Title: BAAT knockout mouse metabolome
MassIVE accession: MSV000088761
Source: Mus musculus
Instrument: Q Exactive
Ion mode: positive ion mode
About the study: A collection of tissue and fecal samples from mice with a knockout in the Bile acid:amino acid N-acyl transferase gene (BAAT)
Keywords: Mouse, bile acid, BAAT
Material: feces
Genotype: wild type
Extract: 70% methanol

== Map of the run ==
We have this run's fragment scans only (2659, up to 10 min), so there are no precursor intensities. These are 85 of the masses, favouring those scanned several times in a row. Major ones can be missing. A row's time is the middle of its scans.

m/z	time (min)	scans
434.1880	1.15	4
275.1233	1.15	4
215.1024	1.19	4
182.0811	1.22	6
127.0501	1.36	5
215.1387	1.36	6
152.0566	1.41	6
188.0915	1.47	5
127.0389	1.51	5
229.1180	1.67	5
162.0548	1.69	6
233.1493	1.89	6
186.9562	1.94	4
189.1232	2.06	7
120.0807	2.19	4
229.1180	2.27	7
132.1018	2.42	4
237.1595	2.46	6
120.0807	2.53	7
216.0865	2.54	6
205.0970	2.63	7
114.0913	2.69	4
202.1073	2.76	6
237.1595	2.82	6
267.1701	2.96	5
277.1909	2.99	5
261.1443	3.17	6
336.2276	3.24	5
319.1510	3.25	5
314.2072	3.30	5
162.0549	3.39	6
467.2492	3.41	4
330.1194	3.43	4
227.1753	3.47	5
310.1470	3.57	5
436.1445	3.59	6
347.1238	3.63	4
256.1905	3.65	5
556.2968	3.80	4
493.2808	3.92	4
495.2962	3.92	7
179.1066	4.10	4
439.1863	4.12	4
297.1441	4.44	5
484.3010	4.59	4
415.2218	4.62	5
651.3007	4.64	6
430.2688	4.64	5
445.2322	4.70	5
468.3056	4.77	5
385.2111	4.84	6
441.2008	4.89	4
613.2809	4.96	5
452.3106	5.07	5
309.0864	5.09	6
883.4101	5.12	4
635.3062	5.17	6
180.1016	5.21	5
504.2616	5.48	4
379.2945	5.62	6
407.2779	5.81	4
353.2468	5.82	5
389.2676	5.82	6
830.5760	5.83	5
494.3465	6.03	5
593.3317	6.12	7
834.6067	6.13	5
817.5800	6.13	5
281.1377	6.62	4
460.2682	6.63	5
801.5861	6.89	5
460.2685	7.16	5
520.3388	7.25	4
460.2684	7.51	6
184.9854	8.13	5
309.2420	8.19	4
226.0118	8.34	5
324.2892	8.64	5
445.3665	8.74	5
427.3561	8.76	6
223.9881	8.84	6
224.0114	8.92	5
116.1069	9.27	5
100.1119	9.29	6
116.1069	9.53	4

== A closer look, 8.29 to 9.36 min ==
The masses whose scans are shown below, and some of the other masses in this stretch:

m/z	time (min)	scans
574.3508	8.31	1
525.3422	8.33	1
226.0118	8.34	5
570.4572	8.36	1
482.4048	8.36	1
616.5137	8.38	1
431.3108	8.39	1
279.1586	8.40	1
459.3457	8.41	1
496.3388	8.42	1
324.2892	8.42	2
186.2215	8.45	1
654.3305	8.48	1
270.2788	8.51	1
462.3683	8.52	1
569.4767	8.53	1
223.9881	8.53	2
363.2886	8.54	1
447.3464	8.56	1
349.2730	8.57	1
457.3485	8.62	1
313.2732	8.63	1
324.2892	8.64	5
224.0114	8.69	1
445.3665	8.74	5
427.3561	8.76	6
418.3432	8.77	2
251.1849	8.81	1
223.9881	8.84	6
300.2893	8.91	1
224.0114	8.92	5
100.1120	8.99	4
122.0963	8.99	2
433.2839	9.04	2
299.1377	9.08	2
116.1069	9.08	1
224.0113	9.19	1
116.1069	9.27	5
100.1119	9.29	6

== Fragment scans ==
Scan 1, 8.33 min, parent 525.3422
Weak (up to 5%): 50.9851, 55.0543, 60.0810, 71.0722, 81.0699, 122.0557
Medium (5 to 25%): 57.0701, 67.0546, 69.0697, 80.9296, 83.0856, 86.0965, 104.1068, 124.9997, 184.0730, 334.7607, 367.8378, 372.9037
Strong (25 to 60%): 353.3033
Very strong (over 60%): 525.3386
Low-mass fragments fit 104.1068 C5H14NO+, 86.0965 C5H12N+, 83.0856 C6H11+, 81.0699 C6H9+, 69.0697 C5H9+, 67.0546 C5H7+, 60.0810 C3H10N+, 57.0701 C4H9+, 55.0543 C4H7+. Often a marker: 104.1068 (choline); isomers are possible. Ranked ion formulas (unconfirmed): C30H45N4O4+ 0.10.

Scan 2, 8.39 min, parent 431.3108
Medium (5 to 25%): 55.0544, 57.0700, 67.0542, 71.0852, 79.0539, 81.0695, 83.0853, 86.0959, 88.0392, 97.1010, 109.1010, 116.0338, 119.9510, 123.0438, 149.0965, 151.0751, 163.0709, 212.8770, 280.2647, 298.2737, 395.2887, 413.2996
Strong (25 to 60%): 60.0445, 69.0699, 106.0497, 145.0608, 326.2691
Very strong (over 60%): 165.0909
C22H43N2O6+; most likely C22H42N2O6 as [M+H]+. No structure assigned. Class: Carboxylic acids and derivatives.
Structure candidates for C22H42N2O6 [M+H]+, most likely first: N-3-hydroxy-13-methyl-hexadecanoyl glycyl-serine, CC(C)CCCCCCCCCCCC(O)CC(=O)NCC(=O)NC(CO)C(=O)O, p=0.26; CCCCCCCCCCCCCCC(O)CC(=O)NCC(=O)NC(CO)C(=O)O (in silico), p=0.08; CCCC(C)CCCCCCCCCC(O)CC(=O)NCC(=O)NC(CO)C(=O)O, p=0.05; something else, p=0.61
Peaks: 413.2996 C22H41N2O5+ (H2O lost); 395.2887 C22H39N2O4+ (2 H2O lost); 326.2691 C19H36NO3+ (C3H7NO3 lost); 298.2737 C18H36NO2+ (C4H7NO4 lost); 165.0909 C10H13O2+; 163.0709 C5H11N2O4+; 151.0751 C9H11O2+; 149.0965 C10H13O+; 145.0608 C5H9N2O3+; 123.0438 C7H7O2+; 116.0338 C4H6NO3+; 109.1010 C8H13+; 106.0497 C3H8NO3+; 97.1010 C7H13+; 88.0392 C3H6NO2+; 86.0959 C5H12N+; 83.0853 C6H11+; 81.0695 C6H9+; 79.0539 C6H7+; 71.0852 C5H11+; 69.0699 C5H9+; 67.0542 C5H7+; 60.0445 C2H6NO+; 57.0700 C4H9+; 55.0544 C4H7+

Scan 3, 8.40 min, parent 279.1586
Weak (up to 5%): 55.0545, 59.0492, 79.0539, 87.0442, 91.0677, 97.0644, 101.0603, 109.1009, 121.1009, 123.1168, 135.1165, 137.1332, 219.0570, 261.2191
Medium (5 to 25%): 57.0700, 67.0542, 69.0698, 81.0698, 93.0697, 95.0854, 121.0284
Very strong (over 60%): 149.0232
[M+H]+ of C16H22O4. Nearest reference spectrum Dibutyl phthalate, CCCCOC(=O)c1ccccc1C(=O)OCCCC; the fit is partial, so an isomer is as likely. Belongs to Benzenoids > Benzene and substituted derivatives.
Peaks: 149.0232 C8H5O3+ (C8H18O lost); 135.1165 C10H15+ (C6H8O4 lost); 123.1168 C9H15+ (C7H8O4 lost); 121.1009 C9H13+ (C7H10O4 lost); 121.0284 C7H5O2+ (C9H18O2 lost); 109.1009 C8H13+ (C8H10O4 lost); 95.0854 C7H11+ (C9H12O4 lost); 81.0698 C6H9+ (C10H14O4 lost); 79.0539 C6H7+; 69.0698 C5H9+; 67.0542 C5H7+; 57.0700 C4H9+; 55.0545 C4H7+

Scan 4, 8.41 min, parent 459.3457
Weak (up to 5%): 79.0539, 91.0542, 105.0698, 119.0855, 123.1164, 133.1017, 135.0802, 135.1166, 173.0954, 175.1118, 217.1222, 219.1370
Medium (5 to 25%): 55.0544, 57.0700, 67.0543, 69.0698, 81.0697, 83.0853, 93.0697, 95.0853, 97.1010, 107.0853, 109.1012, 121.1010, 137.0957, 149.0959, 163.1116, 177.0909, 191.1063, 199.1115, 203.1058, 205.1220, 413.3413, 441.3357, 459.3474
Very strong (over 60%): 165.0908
C29H47O4+; most likely C29H46O4 as [M+H]+. No structure assigned. Class: Prenol lipids.
Structure candidates for C29H46O4 [M+H]+, most likely first: CC(=CCCC(C)CCCC(C)CCCC1(C)CCc2c(C)c(O)c(C)c(C)c2O1)C(=O)O (in silico), p=0.14; Cc1c(C)c2c(c(C=O)c1O)CCC(C)(C(=O)CCC(C)CCCC(C)CCCC(C)C)O2, p=0.10; something else, p=0.76
Peaks: 459.3474 C29H47O4+ (precursor); 441.3357 C29H45O3+ (H2O lost); 413.3413 C28H45O2+ (CH2O2 lost); 205.1220 C13H17O2+; 203.1058 C13H15O2+; 199.1115 C14H15O+; 191.1063 C12H15O2+; 177.0909 C11H13O2+; 165.0908 C10H13O2+; 163.1116 C11H15O+; 149.0959 C10H13O+; 137.0957 C9H13O+; 135.1166 C10H15+; 135.0802 C9H11O+; 121.1010 C9H13+; 119.0855 C9H11+; 109.1012 C8H13+; 107.0853 C8H11+; 97.1010 C7H13+; 95.0853 C7H11+; 93.0697 C7H9+; 83.0853 C6H11+; 81.0697 C6H9+; 79.0539 C6H7+; 69.0698 C5H9+; 67.0543 C5H7+; 57.0700 C4H9+; 55.0544 C4H7+

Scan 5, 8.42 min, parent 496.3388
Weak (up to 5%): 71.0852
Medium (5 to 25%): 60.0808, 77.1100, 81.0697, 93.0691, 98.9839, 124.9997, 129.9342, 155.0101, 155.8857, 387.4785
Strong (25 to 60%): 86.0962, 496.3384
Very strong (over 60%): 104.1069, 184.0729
[M+H]+ of LPC 16:0, C24H50NO7P (rule-based lipid annotation).
Peaks: 496.3384 C24H51NO7P+ (precursor); 184.0729 C5H15NO4P+; 155.0101 C3H8O5P+; 124.9997 C2H6O4P+; 104.1069 C5H14NO+; 98.9839 H4O4P+; 93.0691 C7H9+; 86.0962 C5H12N+; 81.0697 C6H9+; 71.0852 C5H11+; 60.0808 C3H10N+

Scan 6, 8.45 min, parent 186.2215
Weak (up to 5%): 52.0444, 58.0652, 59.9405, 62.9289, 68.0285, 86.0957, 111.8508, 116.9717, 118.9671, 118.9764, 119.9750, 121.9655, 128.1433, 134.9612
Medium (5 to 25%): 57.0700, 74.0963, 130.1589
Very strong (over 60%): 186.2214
Ion formula C12H28N+; adduct and structure open. Class: Organonitrogen compounds.
Peaks: 186.2214 C12H28N+ (precursor); 130.1589 C8H20N+ (C4H8 lost); 128.1433 C8H18N+ (C4H10 lost); 86.0957 C5H12N+ (C7H16 lost); 74.0963 C4H12N+ (C8H16 lost); 58.0652 C3H8N+ (C9H20 lost); 57.0700 C4H9+ (C8H19N lost)

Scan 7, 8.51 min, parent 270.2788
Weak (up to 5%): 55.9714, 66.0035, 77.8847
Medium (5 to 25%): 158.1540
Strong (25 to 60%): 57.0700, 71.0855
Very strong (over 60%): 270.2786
C17H36NO+; most likely C17H35NO as [M+H]+. No structure assigned.
Structure candidates for C17H35NO [M+H]+, most likely first: N,N-bis(2-ethylhexyl)formamide, CCCCC(CC)CN(C=O)CC(CC)CCCC, p=0.28; N,N-dioctylformamide, CCCCCCCCN(C=O)CCCCCCCC, p=0.06; N-octylnonanamide, CCCCCCCCNC(=O)CCCCCCCC, p=0.04; something else, p=0.62
Peaks: 270.2786 C17H36NO+ (precursor); 158.1540 C9H20NO+ (C8H16 lost); 71.0855 C5H11+ (C12H25NO lost); 57.0700 C4H9+

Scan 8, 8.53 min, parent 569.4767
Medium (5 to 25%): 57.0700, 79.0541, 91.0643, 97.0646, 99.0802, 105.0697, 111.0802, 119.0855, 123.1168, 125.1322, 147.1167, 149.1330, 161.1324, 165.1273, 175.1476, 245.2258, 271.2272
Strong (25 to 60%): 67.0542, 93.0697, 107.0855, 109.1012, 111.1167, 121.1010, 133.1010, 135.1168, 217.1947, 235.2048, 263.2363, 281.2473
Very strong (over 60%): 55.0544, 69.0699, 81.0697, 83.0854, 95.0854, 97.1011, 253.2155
Ion formula probably C34H65O6+.
Peaks: 281.2473 C18H33O2+; 271.2272 C16H31O3+; 263.2363 C18H31O+; 253.2155 C16H29O2+; 245.2258 C18H29+; 235.2048 C16H27O+; 217.1947 C16H25+; 175.1476 C13H19+; 165.1273 C11H17O+; 161.1324 C12H17+; 149.1330 C11H17+; 147.1167 C11H15+; 135.1168 C10H15+; 133.1010 C10H13+; 125.1322 C9H17+; 123.1168 C9H15+; 121.1010 C9H13+; 119.0855 C9H11+; 111.1167 C8H15+; 111.0802 C7H11O+; 109.1012 C8H13+; 107.0855 C8H11+; 105.0697 C8H9+; 99.0802 C6H11O+; 97.1011 C7H13+; 97.0646 C6H9O+; 95.0854 C7H11+; 93.0697 C7H9+; 83.0854 C6H11+; 81.0697 C6H9+; 79.0541 C6H7+; 69.0699 C5H9+; 67.0542 C5H7+; 57.0700 C4H9+; 55.0544 C4H7+

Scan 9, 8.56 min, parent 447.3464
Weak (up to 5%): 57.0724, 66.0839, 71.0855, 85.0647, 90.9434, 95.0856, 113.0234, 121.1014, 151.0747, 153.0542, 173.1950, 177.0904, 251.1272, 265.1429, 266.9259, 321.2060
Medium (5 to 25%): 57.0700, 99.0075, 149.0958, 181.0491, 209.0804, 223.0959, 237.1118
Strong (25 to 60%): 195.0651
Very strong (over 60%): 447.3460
Ion formula C28H47O4+; adduct and structure open.
Peaks: 447.3460 C28H47O4+ (precursor); 321.2060 C19H29O4+ (C9H18 lost); 265.1429 C15H21O4+ (C13H26 lost); 251.1272 C14H19O4+ (C14H28 lost); 237.1118 C13H17O4+; 223.0959 C12H15O4+; 209.0804 C11H13O4+; 195.0651 C10H11O4+; 181.0491 C9H9O4+; 177.0904 C11H13O2+; 153.0542 C8H9O3+; 151.0747 C9H11O2+; 149.0958 C10H13O+; 121.1014 C9H13+; 113.0234 C5H5O3+; 99.0075 C4H3O3+; 95.0856 C7H11+; 85.0647 C5H9O+; 71.0855 C5H11+; 57.0700 C4H9+

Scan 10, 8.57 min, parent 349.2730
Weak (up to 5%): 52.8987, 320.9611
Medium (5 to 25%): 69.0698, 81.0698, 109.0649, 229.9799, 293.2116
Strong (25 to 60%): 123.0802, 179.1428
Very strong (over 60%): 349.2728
Ion formula C22H37O3+; adduct and structure open.
Peaks: 349.2728 C22H37O3+ (precursor); 293.2116 C18H29O3+ (C4H8 lost); 179.1428 C12H19O+ (C10H18O2 lost); 123.0802 C8H11O+; 109.0649 C7H9O+; 81.0698 C6H9+; 69.0698 C5H9+

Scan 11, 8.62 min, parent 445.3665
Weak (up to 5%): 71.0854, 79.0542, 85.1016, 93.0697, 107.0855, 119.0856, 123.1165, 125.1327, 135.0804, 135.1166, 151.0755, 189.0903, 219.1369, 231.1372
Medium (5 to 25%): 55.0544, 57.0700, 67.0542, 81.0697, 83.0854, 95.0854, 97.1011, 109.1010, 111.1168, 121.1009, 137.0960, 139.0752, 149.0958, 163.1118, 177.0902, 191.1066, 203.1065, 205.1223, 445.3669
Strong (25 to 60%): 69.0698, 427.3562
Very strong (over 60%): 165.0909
Ion formula C29H49O3+; adduct and structure open. Class: Prenol lipids.
Peaks: 445.3669 C29H49O3+ (precursor); 427.3562 C29H47O2+ (H2O lost); 205.1223 C13H17O2+; 203.1065 C13H15O2+; 191.1066 C12H15O2+; 177.0902 C11H13O2+; 165.0909 C10H13O2+; 163.1118 C11H15O+; 151.0755 C9H11O2+; 149.0958 C10H13O+; 139.0752 C8H11O2+; 137.0960 C9H13O+; 135.0804 C9H11O+; 121.1009 C9H13+; 111.1168 C8H15+; 109.1010 C8H13+; 107.0855 C8H11+; 97.1011 C7H13+; 95.0854 C7H11+; 83.0854 C6H11+; 81.0697 C6H9+; 71.0854 C5H11+; 69.0698 C5H9+; 67.0542 C5H7+; 57.0700 C4H9+; 55.0544 C4H7+

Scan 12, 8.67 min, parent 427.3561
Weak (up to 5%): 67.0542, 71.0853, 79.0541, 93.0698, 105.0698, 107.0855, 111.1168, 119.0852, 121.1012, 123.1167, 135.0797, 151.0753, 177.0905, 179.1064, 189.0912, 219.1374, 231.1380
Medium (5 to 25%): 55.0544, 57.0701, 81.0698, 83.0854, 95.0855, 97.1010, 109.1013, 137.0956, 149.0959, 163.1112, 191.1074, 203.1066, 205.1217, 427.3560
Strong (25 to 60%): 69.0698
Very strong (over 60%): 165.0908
Ion formula C29H47O2+; adduct and structure open. Class: Prenol lipids.
Peaks: 427.3560 C29H47O2+ (precursor); 205.1217 C13H17O2+; 203.1066 C13H15O2+; 191.1074 C12H15O2+; 177.0905 C11H13O2+; 165.0908 C10H13O2+; 163.1112 C11H15O+; 151.0753 C9H11O2+; 149.0959 C10H13O+; 137.0956 C9H13O+; 109.1013 C8H13+; 107.0855 C8H11+; 97.1010 C7H13+; 95.0855 C7H11+; 83.0854 C6H11+; 81.0698 C6H9+; 69.0698 C5H9+; 67.0542 C5H7+; 57.0701 C4H9+; 55.0544 C4H7+

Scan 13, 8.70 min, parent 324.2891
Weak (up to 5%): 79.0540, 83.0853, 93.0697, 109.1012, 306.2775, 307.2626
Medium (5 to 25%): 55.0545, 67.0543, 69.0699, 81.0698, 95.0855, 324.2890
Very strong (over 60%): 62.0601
[M+H]+ of NAE 18:2, C20H37NO2.
Peaks: 324.2890 C20H38NO2+ (precursor); 109.1012 C8H13+; 95.0855 C7H11+; 81.0698 C6H9+; 69.0699 C5H9+; 67.0543 C5H7+; 62.0601 C2H8NO+; 55.0545 C4H7+

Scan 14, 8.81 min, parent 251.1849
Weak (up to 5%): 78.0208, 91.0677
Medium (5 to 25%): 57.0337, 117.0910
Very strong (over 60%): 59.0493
C12H27O5+; most likely C12H26O5 as [M+H]+. No structure assigned. Class: Organooxygen compounds.
Structure candidates for C12H26O5 [M+H]+, most likely first: Tetrapropylene glycol, CC(O)COC(C)COC(C)COC(C)CO, p=0.54; CC(O)COCC(C)OC(C)COCC(C)O, p=0.07; 1-[2-[2-(2-hydroxypropoxy)propoxy]propoxy]propan-2-ol, CC(O)COCC(C)OCC(C)OCC(C)O, p=0.06; 3-[3-[3-(3-hydroxypropoxy)propoxy]propoxy]propan-1-ol, OCCCOCCCOCCCOCCCO, p=0.04; something else, p=0.29
Peaks: 117.0910 C6H13O2+ (C6H14O3 lost); 59.0493 C3H7O+ (C9H20O4 lost); 57.0337 C3H5O+

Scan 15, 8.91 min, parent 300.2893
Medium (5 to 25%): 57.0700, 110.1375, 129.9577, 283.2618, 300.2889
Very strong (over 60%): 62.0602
Level 3: NAE 16:0 | C18H37NO2 | [M+H]+.
Peaks: 300.2889 C18H38NO2+ (precursor); 283.2618 C18H35O2+ (NH3 lost); 62.0602 C2H8NO+; 57.0700 C4H9+

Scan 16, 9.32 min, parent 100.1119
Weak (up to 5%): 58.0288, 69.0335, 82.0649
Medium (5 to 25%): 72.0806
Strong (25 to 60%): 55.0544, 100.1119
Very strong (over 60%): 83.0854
Ion formula C6H14N+; adduct and structure open. Class: Organonitrogen compounds.
Peaks: 100.1119 C6H14N+ (precursor); 83.0854 C6H11+ (NH3 lost); 72.0806 C4H10N+ (C2H4 lost); 55.0544 C4H7+ (C2H7N lost)

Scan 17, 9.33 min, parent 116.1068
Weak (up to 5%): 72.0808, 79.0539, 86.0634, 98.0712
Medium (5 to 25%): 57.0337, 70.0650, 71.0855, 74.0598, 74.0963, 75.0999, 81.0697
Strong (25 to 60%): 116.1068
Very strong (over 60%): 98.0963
Ion formula C6H14NO+; adduct and structure open.
Peaks: 116.1068 C6H14NO+ (precursor); 98.0963 C6H12N+ (H2O lost); 81.0697 C6H9+ (H2O + NH3 lost); 74.0963 C4H12N+ (C2H2O lost); 74.0598 C3H8NO+ (C3H6 lost); 72.0808 C4H10N+ (C2H4O lost); 71.0855 C5H11+ (CH3NO lost); 70.0650 C4H8N+ (C2H6O lost); 57.0337 C3H5O+ (C3H9N lost)

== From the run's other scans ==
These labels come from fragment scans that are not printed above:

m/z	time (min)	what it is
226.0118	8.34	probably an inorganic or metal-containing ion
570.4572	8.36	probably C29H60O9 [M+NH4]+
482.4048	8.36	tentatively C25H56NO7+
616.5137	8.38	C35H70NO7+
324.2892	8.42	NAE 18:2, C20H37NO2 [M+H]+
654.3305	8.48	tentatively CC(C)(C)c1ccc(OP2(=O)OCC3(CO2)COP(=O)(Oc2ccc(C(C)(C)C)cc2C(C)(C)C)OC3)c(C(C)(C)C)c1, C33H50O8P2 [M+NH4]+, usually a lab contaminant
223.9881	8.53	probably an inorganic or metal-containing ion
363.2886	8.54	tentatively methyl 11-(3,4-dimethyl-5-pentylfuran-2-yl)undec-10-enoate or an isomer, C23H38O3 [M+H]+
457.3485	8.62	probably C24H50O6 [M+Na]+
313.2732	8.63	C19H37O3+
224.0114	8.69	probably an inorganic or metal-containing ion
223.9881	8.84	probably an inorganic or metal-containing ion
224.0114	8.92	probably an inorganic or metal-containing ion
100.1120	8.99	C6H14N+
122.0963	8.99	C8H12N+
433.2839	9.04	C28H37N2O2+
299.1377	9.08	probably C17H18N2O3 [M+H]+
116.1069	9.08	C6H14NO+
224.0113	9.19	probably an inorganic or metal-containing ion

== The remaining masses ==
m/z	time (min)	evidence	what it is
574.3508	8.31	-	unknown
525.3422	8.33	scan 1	unknown
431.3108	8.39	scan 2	probably C22H42N2O6 [M+H]+
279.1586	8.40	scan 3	tentatively Dibutyl phthalate or an isomer, C16H22O4 [M+H]+, usually a lab contaminant
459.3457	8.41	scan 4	probably C29H46O4 [M+H]+
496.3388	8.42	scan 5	LPC 16:0, C24H50NO7P [M+H]+
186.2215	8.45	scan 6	C12H28N+
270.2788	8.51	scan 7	probably C17H35NO [M+H]+
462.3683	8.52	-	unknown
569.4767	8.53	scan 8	tentatively C34H65O6+
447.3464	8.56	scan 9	C28H47O4+
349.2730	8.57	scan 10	C22H37O3+
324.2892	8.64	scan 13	NAE 18:2, C20H37NO2 [M+H]+
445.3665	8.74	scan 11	C29H49O3+
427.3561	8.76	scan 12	C29H47O2+
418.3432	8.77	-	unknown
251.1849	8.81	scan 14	probably C12H26O5 [M+H]+
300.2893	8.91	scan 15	NAE 16:0, C18H37NO2 [M+H]+
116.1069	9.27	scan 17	C6H14NO+
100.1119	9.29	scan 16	C6H14N+